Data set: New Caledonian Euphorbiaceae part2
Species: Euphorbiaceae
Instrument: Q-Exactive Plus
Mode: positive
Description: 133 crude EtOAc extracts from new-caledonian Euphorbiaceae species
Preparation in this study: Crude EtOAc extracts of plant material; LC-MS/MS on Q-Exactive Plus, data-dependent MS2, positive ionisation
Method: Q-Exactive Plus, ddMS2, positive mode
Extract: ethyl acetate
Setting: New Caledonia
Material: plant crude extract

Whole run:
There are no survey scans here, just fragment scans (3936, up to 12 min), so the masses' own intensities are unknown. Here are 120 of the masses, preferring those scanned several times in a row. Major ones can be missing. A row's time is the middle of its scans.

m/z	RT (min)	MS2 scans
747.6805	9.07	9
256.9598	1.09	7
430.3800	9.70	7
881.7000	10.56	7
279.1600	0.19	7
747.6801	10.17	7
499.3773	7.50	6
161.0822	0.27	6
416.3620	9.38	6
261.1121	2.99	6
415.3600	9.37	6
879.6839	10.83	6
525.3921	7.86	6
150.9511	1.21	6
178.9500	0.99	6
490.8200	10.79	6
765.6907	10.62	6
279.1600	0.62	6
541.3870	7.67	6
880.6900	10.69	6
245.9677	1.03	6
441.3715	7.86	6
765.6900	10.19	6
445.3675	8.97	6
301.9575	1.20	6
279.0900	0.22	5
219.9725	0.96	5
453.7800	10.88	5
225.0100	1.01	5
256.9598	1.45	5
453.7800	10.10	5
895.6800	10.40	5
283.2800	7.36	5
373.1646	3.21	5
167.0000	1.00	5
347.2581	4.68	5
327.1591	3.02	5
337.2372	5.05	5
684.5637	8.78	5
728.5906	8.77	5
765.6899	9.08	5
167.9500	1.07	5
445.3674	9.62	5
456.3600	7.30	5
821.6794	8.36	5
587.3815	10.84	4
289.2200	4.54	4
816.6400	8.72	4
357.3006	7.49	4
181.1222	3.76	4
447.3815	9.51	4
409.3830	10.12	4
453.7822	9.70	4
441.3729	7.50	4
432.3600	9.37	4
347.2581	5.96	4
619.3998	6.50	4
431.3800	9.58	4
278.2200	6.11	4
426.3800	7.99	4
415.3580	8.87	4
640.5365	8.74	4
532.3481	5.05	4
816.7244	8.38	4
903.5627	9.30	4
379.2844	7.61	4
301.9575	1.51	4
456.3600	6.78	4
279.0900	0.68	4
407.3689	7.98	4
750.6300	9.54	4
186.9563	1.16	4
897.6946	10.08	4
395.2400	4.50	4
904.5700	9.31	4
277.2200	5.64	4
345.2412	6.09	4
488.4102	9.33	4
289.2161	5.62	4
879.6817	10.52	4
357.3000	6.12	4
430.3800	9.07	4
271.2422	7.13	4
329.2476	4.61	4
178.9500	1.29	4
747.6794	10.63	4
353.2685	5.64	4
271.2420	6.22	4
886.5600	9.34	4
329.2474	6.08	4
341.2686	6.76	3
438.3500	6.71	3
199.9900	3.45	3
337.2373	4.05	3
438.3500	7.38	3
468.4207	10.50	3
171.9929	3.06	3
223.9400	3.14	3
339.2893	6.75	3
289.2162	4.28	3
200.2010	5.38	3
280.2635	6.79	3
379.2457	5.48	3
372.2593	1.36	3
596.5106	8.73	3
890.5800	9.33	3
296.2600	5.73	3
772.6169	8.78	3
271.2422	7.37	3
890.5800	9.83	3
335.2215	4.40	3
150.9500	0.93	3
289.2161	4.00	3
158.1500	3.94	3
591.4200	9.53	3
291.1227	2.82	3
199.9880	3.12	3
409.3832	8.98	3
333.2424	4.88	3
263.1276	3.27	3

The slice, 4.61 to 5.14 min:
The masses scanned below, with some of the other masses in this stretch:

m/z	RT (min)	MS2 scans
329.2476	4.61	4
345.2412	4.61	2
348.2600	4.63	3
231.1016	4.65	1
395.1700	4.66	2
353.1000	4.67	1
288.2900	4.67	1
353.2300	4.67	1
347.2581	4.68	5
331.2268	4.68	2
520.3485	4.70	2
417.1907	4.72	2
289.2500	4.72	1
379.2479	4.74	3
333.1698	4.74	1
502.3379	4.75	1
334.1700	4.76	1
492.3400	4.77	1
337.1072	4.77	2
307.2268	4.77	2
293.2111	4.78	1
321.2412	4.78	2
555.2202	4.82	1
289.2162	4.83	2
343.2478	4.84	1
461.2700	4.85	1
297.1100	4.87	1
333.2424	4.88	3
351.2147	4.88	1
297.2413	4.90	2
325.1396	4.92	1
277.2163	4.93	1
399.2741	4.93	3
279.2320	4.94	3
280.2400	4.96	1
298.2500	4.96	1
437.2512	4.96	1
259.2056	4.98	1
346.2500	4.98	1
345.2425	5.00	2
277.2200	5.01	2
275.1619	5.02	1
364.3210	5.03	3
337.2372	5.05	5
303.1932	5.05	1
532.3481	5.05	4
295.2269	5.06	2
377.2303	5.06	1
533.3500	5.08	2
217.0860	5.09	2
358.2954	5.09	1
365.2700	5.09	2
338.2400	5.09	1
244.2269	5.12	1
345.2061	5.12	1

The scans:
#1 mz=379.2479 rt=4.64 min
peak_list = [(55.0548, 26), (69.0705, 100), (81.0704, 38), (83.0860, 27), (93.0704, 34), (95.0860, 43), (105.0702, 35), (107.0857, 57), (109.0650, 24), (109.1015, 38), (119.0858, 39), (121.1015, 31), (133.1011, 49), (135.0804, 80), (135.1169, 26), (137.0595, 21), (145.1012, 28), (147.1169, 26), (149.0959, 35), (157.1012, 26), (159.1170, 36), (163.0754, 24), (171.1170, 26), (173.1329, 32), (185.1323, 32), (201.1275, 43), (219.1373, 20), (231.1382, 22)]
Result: C22H34O5, [M+H]+: CC(=O)OC1C(=O)C(C)=C(CCC(C)CC(=O)O)C2(C)CCCC(C)(C)C12 or an isomer (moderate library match). The isomer 5-[5-(acetyloxymethyl)-1,2,4a-trimethyl-7-oxo-3,4,8,8a-tetrahydro-2H-naphthalen-1-yl]-3-methylpentanoic acid (CC(=O)OCC1=CC(=O)CC2C1(C)CCC(C)C2(C)CCC(C)CC(=O)O) fits about as well. (Lipids and lipid-like molecules / Prenol lipids)

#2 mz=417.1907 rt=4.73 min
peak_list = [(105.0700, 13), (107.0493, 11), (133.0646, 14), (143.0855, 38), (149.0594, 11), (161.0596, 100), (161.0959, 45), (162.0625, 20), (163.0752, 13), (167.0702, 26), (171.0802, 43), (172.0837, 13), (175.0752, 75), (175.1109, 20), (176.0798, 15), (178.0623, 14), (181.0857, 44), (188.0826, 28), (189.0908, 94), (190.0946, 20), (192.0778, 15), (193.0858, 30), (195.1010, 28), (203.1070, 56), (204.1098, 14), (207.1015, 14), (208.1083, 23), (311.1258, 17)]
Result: Small ions: 143.0855 C11H11+, 107.0493 C7H7O+, 105.0700 C8H9+. No formula scored well. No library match.

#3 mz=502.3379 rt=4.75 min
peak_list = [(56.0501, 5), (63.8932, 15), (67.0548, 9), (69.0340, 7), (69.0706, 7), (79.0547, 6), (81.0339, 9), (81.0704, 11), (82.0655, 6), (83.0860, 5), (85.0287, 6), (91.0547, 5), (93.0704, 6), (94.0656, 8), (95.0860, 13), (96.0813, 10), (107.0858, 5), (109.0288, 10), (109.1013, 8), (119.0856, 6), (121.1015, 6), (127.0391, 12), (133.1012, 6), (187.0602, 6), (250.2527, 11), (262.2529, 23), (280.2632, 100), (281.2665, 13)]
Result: Small ions: 127.0391 C6H7O3+, 109.0288 C6H5O2+, 96.0813 C6H10N+, 95.0860 C7H11+, 81.0704 C6H9+. No formula scored well. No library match.

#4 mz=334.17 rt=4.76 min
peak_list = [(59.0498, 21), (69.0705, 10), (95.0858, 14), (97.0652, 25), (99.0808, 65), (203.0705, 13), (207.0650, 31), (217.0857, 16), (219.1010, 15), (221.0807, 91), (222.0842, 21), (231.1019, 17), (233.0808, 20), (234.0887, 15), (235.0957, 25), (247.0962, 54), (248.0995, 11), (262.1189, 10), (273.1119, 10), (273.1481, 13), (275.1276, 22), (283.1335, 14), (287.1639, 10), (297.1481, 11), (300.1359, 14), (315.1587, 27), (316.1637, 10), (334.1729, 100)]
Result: Probably not a sample metabolite as such: calcium adduct ion, CaC14H31N2O2Cl+. Estimated probability 0.63.

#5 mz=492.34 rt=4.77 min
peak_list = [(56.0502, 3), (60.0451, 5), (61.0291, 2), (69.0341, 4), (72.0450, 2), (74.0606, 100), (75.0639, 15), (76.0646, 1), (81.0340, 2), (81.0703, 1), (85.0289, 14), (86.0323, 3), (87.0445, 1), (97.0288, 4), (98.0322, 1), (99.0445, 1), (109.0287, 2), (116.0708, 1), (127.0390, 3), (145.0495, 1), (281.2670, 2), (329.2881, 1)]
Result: Small ions: 85.0289 C4H5O2+, 74.0606 C3H8NO+, 60.0451 C2H6NO+. No formula scored well. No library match.

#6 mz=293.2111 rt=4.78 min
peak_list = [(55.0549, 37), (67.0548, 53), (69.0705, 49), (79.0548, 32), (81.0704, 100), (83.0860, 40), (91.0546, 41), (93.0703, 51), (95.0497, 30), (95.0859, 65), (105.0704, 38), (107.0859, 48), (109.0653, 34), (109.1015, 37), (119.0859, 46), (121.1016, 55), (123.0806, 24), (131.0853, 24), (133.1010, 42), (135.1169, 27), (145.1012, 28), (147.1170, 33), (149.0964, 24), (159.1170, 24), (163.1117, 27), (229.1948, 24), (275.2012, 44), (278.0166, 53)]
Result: C18H32O5, seen as [M+H-2H2O]+: FA 18:2;O3. Class: fatty acid.

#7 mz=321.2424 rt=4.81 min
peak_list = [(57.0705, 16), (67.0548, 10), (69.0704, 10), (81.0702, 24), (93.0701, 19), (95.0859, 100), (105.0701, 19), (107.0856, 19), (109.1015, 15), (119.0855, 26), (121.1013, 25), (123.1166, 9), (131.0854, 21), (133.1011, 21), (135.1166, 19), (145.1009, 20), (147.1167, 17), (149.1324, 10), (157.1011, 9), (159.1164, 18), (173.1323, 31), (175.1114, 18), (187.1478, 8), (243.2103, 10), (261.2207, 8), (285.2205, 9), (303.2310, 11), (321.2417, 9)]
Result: Assigned ions: 173.1323 C13H17+, 119.0855 C9H11+, 95.0859 C7H11+, 81.0702 C6H9+. Tentative: Grindelic acid (C20H32O3, [M+H]+), CC1=CCC2C(C)(C)CCCC2(C)C12CCC(C)(CC(=O)O)O2, or a close isomer. The isomer CC1=CCC(C(C)(C)O)CCC(C)=CCCC(C(=O)O)=CCC1 fits about as well. Belongs to Lipids and lipid-like molecules / Prenol lipids.

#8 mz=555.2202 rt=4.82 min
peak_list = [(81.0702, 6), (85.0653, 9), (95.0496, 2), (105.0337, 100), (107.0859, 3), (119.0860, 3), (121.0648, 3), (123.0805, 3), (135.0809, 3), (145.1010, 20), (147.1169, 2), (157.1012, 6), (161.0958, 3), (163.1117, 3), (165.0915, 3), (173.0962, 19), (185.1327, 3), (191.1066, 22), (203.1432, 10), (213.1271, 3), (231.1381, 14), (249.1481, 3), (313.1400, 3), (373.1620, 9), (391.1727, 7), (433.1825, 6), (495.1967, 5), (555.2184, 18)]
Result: Small ions: 157.1012 C12H13+, 145.1010 C11H13+, 85.0653 C5H9O+, 81.0702 C6H9+. No formula scored well. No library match.

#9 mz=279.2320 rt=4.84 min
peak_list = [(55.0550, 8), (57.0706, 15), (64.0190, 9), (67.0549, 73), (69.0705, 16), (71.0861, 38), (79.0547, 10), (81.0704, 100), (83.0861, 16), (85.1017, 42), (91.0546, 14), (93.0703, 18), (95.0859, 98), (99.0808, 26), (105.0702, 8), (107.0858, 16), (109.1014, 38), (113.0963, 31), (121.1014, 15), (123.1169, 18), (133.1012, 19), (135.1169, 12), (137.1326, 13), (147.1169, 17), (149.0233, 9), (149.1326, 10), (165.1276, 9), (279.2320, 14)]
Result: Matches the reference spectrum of FA 18:2;O: C18H32O3, ion [M+H-H2O]+. (fatty acid)

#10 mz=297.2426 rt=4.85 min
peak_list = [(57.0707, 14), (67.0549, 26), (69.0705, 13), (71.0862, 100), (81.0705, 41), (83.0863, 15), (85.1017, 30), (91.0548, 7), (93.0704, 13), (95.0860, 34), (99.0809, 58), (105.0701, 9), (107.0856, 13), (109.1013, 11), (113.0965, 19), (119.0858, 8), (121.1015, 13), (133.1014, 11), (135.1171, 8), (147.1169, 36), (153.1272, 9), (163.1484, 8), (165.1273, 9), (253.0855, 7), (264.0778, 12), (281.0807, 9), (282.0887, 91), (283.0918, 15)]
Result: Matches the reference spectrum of FA 18:1;O2: C18H34O4, ion [M+H-H2O]+. Only the carbons, unsaturation and extra oxygens of the chain are known. Class: fatty acid.

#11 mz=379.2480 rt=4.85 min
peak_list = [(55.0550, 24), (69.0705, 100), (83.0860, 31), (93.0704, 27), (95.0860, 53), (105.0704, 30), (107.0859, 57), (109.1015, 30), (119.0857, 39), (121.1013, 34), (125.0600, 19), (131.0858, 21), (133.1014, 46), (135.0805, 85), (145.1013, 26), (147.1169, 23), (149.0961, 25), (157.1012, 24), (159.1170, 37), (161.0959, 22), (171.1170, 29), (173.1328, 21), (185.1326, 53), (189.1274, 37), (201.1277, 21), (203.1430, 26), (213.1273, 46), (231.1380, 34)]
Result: Fragments: 135.0805 C9H11O+, 107.0859 C8H11+, 69.0705 C5H9+. C22H34O5, [M+H]+: 5-[5-(acetyloxymethyl)-1,2,4a-trimethyl-7-oxo-3,4,8,8a-tetrahydro-2H-naphthalen-1-yl]-3-methylpentanoic acid or an isomer (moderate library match). C(OC(C)=O)C1=CC(=O)CC2C1(C)CCC(C)C2(C)CCC(C)CC(=O)O. (Lipids and lipid-like molecules > Prenol lipids)

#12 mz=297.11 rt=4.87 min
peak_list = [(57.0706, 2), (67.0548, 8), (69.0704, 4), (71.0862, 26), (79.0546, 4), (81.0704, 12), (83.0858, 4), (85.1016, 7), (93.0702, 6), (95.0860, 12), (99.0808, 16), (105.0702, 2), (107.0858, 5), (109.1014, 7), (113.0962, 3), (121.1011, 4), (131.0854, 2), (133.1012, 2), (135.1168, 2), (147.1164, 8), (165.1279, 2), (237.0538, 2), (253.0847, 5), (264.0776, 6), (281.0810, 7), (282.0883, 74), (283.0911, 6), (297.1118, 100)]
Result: Small ions: 99.0808 C6H11O+, 95.0860 C7H11+, 81.0704 C6H9+, 71.0862 C5H11+, 67.0548 C5H7+. No formula scored well. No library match.

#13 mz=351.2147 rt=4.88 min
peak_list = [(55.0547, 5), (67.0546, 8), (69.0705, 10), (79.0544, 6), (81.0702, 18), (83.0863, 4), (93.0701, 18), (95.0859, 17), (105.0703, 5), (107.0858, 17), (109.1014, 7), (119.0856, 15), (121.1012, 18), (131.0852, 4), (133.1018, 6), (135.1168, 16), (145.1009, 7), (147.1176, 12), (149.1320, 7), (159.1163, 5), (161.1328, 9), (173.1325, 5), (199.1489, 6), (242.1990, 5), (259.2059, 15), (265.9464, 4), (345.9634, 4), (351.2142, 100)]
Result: Small ions: 119.0856 C9H11+, 107.0858 C8H11+, 95.0859 C7H11+, 93.0701 C7H9+, 81.0702 C6H9+. No formula scored well. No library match.

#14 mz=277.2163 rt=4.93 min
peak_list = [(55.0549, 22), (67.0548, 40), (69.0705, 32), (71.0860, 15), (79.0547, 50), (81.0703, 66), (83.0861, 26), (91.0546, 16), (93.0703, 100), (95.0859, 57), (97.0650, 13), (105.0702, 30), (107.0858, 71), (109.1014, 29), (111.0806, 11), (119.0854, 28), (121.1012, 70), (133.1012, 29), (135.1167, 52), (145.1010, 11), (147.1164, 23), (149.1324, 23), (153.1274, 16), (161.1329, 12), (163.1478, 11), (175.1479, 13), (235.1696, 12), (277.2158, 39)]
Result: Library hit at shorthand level: FA 18:3;O | C18H30O3 | [M+H-H2O]+. The places of the oxygens and of any double bond are not determined. Belongs to fatty acid.

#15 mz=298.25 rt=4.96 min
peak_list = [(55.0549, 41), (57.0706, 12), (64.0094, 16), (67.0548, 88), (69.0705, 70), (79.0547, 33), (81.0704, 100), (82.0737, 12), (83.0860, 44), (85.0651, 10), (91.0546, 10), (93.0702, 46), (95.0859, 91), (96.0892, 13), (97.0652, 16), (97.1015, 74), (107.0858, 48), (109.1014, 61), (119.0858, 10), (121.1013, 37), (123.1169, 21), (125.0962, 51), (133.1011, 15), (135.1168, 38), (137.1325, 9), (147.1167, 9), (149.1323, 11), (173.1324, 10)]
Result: Small ions: 97.1015 C7H13+, 95.0859 C7H11+, 81.0704 C6H9+, 69.0705 C5H9+, 67.0548 C5H7+. No formula scored well. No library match.

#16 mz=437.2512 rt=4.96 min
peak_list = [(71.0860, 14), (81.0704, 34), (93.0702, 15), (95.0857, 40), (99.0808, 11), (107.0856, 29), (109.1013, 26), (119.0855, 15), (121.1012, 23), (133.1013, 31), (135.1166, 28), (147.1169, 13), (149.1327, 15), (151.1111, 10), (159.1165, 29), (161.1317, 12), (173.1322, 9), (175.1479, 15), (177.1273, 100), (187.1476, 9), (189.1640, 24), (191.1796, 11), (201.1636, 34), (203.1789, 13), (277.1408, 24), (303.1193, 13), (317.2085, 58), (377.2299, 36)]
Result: Small ions: 159.1165 C12H15+, 109.1013 C8H13+, 107.0856 C8H11+, 95.0857 C7H11+, 81.0704 C6H9+. No formula scored well. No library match.

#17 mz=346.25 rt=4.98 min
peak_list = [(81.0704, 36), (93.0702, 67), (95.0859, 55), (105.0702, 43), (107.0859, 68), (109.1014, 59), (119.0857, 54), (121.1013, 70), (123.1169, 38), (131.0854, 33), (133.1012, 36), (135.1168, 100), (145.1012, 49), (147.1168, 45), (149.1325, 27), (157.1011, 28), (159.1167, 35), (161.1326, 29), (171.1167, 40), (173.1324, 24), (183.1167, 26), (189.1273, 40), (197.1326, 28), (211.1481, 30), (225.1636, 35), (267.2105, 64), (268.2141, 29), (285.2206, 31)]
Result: Small ions: 119.0857 C9H11+, 109.1014 C8H13+, 107.0859 C8H11+, 95.0859 C7H11+, 93.0702 C7H9+. No formula scored well. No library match.

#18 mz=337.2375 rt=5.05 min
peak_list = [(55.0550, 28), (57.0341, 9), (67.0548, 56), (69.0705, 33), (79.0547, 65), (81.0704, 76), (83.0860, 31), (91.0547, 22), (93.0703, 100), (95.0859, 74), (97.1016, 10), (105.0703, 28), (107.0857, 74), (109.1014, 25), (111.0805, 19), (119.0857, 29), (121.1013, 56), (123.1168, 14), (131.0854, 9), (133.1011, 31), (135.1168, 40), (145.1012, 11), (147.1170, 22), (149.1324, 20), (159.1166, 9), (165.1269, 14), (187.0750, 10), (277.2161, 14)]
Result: Assigned ions: 107.0857 C8H11+, 95.0859 C7H11+, 93.0703 C7H9+, 81.0704 C6H9+. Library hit: Prostaglandin H1; C20H34O5; [M+H-H2O]+; CCCCCC(O)C=CC1C2CC(OO2)C1CCCCCCC(=O)O. Class: Lipids and lipid-like molecules > Fatty Acyls.

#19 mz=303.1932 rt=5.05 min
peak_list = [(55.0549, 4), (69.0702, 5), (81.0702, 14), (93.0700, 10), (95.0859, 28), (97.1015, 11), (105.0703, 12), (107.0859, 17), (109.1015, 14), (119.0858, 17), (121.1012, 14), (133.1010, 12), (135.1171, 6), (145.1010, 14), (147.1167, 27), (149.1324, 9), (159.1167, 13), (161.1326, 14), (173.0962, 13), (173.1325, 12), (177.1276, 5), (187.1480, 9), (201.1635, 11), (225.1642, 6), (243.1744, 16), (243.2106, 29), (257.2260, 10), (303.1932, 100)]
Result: Small ions: 161.1326 C12H17+, 119.0858 C9H11+, 107.0859 C8H11+, 95.0859 C7H11+, 81.0702 C6H9+. No formula scored well. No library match.

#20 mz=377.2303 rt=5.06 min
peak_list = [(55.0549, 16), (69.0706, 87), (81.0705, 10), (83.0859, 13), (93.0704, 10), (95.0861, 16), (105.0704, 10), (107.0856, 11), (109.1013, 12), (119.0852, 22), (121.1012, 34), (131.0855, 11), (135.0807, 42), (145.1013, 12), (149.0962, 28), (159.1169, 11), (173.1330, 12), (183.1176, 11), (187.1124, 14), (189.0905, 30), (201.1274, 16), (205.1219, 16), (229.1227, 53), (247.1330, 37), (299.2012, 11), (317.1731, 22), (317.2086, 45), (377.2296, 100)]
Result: Small ions: 149.0962 C10H13O+, 135.0807 C9H11O+, 119.0852 C9H11+, 95.0861 C7H11+, 69.0706 C5H9+. No formula scored well. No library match.

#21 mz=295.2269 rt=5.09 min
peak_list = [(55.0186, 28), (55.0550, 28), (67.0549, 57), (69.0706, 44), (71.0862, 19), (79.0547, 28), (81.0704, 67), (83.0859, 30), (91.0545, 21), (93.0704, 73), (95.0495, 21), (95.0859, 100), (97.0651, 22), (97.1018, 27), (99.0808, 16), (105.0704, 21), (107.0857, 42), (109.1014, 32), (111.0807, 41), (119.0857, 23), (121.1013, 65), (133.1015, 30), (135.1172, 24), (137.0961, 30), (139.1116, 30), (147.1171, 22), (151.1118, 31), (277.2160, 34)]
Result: FA 18:3;O, C18H30O3, [M+H]+ (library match). Compound class: fatty acid.

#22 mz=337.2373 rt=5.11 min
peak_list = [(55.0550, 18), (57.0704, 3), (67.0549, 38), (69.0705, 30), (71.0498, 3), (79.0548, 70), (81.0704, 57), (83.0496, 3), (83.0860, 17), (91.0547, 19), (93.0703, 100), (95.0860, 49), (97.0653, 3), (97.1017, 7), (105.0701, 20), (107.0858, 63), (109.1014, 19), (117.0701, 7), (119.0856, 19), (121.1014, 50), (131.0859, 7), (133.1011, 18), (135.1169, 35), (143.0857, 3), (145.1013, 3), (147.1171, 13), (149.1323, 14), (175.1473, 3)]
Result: Prostaglandin H1, C20H34O5, [M+H-H2O]+, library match (level 2). SMILES CCCCCC(O)C=CC1C2CC(OO2)C1CCCCCCC(=O)O. (Fatty Acyls)

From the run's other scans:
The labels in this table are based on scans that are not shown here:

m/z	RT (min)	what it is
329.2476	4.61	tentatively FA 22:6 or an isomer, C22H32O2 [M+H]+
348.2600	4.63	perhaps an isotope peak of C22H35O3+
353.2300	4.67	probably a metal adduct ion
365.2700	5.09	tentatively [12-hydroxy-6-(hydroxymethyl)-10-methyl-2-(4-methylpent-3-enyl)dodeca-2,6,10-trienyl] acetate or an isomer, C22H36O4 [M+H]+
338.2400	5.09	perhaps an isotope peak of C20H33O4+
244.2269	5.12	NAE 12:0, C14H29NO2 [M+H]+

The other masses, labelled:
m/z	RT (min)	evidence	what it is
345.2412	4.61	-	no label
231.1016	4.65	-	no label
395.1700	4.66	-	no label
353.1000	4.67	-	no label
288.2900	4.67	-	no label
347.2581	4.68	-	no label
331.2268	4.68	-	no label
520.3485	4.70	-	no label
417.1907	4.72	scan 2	no label
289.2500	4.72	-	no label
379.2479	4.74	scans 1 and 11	tentatively CC(=O)OC1C(=O)C(C)=C(CCC(C)CC(=O)O)C2(C)CCCC(C)(C)C12 or an isomer, C22H34O5 [M+H]+
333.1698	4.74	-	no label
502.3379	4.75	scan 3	no label
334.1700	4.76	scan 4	probably a calcium adduct ion
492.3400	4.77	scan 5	no label
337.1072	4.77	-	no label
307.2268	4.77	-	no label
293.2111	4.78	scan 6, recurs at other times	putatively FA 18:2;O3, C18H32O5 [M+H-2H2O]+ (perhaps background, or a peak's tail)
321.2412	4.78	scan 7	tentatively Grindelic acid or an isomer, C20H32O3 [M+H]+
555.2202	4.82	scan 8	no label
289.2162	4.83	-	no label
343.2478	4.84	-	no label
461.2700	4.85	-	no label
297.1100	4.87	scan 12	no label
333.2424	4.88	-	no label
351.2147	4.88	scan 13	no label
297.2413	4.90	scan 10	putatively FA 18:1;O2, C18H34O4 [M+H-H2O]+
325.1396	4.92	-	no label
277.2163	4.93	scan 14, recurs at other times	putatively FA 18:3;O, C18H30O3 [M+H-H2O]+ (perhaps background, or a peak's tail)
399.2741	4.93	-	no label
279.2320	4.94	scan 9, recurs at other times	putatively FA 18:2;O, C18H32O3 [M+H-H2O]+ (perhaps background, or a peak's tail)
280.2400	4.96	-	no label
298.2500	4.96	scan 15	no label
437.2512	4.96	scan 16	no label
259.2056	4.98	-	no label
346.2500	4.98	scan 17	no label
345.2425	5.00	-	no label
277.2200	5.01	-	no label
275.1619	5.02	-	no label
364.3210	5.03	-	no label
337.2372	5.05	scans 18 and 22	putatively Prostaglandin H1, C20H34O5 [M+H-H2O]+
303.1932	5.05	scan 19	no label
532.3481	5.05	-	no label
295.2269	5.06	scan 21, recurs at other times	putatively FA 18:3;O, C18H30O3 [M+H]+ (perhaps background, or a peak's tail)
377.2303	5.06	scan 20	no label
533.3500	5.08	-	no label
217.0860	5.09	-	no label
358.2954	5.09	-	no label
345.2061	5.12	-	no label